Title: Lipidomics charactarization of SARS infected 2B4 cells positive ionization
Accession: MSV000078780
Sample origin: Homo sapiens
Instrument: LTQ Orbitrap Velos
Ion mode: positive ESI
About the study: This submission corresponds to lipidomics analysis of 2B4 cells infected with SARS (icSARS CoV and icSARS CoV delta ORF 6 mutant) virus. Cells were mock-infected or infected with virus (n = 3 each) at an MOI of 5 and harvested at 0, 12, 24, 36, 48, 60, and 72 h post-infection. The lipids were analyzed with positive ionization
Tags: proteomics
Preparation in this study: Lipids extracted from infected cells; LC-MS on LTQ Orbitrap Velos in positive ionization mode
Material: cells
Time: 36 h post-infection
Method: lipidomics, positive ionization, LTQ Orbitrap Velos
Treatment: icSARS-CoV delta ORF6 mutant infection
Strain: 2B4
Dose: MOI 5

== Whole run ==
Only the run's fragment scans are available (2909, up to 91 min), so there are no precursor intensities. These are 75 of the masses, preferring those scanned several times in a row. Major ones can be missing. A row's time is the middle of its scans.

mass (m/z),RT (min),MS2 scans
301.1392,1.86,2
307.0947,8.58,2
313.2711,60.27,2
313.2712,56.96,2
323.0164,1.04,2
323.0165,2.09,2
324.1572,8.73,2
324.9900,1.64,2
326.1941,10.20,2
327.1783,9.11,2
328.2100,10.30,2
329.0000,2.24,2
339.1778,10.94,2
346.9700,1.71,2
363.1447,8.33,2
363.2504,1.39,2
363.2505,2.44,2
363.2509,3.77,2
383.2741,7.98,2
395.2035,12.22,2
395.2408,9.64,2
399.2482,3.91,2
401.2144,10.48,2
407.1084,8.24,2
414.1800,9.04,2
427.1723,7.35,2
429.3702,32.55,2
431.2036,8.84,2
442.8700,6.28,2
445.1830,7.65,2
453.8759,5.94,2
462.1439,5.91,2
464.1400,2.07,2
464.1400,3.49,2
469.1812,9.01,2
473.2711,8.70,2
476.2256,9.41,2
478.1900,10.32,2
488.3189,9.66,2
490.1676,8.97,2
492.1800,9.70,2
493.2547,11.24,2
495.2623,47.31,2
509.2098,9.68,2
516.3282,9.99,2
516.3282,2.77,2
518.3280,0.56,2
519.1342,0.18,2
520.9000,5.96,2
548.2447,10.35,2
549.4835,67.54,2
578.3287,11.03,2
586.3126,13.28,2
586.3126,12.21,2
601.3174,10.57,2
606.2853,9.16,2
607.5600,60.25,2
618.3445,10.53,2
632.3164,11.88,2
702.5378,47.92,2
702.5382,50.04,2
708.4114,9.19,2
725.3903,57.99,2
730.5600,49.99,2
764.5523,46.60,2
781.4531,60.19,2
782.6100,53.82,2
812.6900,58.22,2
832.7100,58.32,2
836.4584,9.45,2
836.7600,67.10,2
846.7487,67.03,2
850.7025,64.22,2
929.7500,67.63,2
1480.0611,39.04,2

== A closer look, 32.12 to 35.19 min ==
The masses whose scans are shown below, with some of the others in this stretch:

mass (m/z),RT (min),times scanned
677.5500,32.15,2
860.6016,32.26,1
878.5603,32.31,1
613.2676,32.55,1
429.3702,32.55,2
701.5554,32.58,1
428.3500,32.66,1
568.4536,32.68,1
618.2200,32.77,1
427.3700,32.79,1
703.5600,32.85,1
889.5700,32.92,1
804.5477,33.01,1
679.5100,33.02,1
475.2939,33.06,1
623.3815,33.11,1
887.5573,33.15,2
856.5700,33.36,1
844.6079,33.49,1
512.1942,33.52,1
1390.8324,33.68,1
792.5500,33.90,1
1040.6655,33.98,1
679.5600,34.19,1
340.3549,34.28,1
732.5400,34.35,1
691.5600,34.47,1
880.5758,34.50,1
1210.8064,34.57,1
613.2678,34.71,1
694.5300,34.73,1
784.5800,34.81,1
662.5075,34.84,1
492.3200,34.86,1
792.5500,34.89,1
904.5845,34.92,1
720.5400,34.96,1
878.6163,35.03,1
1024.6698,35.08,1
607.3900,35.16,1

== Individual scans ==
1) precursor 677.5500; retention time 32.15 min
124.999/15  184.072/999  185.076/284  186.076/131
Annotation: Likely the lipid SM 32:0;O2 (C37H77N2O6P, [M+H]+). A better scan would help confirm this.
Fragment ions: 184.072 C5H15NO4P+

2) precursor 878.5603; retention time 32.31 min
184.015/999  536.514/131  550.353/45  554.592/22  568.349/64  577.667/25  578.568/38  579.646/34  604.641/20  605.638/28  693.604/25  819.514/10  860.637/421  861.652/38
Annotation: Tentatively the lipid PC 44:12 (C52H80NO8P, [M+H]+).
Fragment ions: 568.349 C34H51NO4P+; 536.514 C38H66N+; 184.015 C7H7NO3P+

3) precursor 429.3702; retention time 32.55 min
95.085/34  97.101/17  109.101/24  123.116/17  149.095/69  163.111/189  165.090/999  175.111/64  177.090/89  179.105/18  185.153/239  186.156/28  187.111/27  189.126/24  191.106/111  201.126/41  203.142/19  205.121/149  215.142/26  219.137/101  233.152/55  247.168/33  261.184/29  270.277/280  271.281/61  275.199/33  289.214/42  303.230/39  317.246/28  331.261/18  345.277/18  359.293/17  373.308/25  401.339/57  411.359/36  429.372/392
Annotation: Best ion formula, uncertain: C29H49O2+.
Fragment ions: 429.372 C29H49O2+ precursor; 401.339 C27H45O2+; 289.214 C19H29O2+; 233.152 C15H21O2+; 219.137 C14H19O2+; 205.121 C13H17O2+; 201.126 C14H17O+; 191.106 C12H15O2+; 185.153 C11H21O2+; 177.090 C11H13O2+; 175.111 C12H15O+; 165.090 C10H13O2+; 163.111 C11H15O+; 149.095 C10H13O+

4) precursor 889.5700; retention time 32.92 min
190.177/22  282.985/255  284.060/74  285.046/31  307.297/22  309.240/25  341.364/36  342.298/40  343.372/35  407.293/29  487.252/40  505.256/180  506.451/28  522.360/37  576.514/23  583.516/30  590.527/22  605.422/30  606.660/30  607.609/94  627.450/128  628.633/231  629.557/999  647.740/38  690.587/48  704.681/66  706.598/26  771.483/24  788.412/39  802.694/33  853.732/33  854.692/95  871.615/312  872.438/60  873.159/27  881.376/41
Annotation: Tentatively the lipid PI 38:4 (C47H83O13P, [M+H]+). The selected precursor is its M+2 isotope peak.

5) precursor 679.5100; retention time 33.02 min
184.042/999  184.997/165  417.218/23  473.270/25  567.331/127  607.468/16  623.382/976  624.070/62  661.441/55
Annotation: Best ion formula, uncertain: C36H73NO8P+. The selected precursor is its M+1 isotope peak.

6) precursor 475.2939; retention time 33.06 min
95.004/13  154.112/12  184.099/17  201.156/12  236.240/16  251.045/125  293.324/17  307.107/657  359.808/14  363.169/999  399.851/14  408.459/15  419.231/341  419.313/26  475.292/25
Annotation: C28H44O4P+; most likely C28H43O4P as [M+H]+. No structure assigned. Class: Organic phosphoric acids and derivatives.
Possible structures for C28H43O4P [M+H]+ (probability): bis(2,4-ditert-butylphenyl) hydrogen phosphate, CC(C)(C)c1ccc(OP(=O)(O)Oc2ccc(C(C)(C)C)cc2C(C)(C)C)c(C(C)(C)C)c1: 0.36; other: 0.64
Fragment ions: 475.292 C28H44O4P+ precursor; 419.231 C24H36O4P+; 363.169 C20H28O4P+; 307.107 C16H20O4P+

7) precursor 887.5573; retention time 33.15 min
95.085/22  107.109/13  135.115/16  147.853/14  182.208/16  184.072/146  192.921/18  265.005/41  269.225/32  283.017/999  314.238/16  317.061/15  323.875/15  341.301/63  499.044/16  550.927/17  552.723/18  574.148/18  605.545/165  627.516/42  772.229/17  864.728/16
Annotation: C45H85NaO13P+; most likely C45H85O13P as [M+Na]+. No structure assigned. A better scan would help confirm this.
Fragment ions: 341.301 C21H41O3+

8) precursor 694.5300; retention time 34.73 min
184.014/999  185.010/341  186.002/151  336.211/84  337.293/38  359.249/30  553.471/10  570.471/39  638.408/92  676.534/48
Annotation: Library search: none. Tentative formulas, best first: C37H77NO8P+ 0.14.

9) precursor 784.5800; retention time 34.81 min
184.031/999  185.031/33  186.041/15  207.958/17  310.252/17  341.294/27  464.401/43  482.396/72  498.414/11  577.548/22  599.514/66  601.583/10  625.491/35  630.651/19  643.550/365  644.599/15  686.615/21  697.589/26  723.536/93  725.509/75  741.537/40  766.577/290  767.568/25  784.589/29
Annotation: Best ion formula, uncertain: C44H83NO8P+. A better scan would help confirm this.
Fragment ions: 784.589 C44H83NO8P+ precursor; 766.577 C44H81NO7P+; 741.537 C42H78O8P+; 725.509 C41H74O8P+; 723.536 C42H76O7P+; 482.396 C25H57NO5P+

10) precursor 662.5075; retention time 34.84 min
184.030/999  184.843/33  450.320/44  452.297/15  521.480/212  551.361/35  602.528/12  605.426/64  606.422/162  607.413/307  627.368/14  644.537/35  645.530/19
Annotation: Best ion formula, uncertain: C36H73NO7P+. A better scan would help confirm this.

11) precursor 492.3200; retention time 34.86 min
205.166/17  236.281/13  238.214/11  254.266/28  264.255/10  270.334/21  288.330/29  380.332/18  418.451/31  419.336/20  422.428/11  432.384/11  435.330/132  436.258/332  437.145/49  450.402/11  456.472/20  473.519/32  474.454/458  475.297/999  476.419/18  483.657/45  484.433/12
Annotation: Best ion formula, uncertain: C28H47NO4P+. This ion alone may not settle the call.
Fragment ions: 475.297 C28H44O4P+; 436.258 C24H39NO4P+

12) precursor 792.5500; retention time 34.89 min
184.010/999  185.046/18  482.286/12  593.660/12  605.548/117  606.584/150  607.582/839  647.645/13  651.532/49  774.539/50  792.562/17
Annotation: Best ion formula, uncertain: C45H79NO8P+. A better scan would help confirm this.

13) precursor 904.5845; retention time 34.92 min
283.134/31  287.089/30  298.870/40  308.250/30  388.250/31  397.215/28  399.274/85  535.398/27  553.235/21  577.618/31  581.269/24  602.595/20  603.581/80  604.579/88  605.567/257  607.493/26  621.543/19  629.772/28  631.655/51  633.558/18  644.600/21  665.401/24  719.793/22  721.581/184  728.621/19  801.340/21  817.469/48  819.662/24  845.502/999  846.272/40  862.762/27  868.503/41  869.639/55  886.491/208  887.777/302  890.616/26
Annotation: Best ion formula, uncertain: C47H87NO13P+. A better scan would help confirm this.

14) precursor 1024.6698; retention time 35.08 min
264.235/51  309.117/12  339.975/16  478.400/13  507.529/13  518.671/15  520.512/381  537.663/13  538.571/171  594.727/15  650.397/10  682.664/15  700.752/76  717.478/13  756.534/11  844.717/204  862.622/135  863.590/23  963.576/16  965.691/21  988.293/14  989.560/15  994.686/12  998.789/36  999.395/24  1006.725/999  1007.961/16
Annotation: Best ion formula, uncertain: C52H98NO18+. Some main peaks are unassigned, so the spectrum may be mixed.

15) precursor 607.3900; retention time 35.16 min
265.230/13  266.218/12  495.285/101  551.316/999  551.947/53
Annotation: Best ion formula, uncertain: C38H56O4P+. A better scan would help confirm this. Some main peaks are unassigned, so the spectrum may be mixed.

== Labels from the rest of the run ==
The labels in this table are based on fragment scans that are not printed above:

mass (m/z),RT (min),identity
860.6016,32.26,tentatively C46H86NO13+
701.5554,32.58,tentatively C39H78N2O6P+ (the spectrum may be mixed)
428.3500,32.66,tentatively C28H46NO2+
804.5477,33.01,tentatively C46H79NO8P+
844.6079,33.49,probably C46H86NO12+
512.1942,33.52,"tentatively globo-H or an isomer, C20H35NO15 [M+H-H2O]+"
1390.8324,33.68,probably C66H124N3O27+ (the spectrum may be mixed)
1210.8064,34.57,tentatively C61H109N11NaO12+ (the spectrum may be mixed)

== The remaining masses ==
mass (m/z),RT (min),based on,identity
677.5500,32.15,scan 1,"likely SM 32:0;O2, C37H77N2O6P [M+H]+"
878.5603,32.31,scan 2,"tentatively PC 44:12, C52H80NO8P [M+H]+"
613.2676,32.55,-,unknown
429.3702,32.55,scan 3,tentatively C29H49O2+
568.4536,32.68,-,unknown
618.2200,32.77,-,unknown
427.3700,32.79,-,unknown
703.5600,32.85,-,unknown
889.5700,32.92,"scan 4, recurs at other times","perhaps an isotope peak of C47H84O13P+ (perhaps background, or a peak's tail)"
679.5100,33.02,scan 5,perhaps an isotope peak of C36H73NO8P+
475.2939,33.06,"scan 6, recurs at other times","probably C28H43O4P [M+H]+ (perhaps background, or a peak's tail)"
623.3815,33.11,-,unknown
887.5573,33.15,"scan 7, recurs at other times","probably C45H85O13P [M+Na]+ (perhaps background, or a peak's tail)"
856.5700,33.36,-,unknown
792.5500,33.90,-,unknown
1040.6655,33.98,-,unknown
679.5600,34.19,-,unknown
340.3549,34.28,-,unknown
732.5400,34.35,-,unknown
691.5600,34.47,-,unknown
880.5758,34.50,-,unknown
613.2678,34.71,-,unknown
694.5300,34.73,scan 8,unknown
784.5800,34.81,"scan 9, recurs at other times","tentatively C44H83NO8P+ (perhaps background, or a peak's tail)"
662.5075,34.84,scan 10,tentatively C36H73NO7P+
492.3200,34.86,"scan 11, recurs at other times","tentatively C28H47NO4P+ (perhaps background, or a peak's tail)"
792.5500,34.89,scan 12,tentatively C45H79NO8P+
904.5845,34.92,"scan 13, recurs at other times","tentatively C47H87NO13P+ (perhaps background, or a peak's tail)"
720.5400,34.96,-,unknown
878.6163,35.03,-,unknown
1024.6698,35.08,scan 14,tentatively C52H98NO18+ (the spectrum may be mixed)
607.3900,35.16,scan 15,tentatively C38H56O4P+ (the spectrum may be mixed)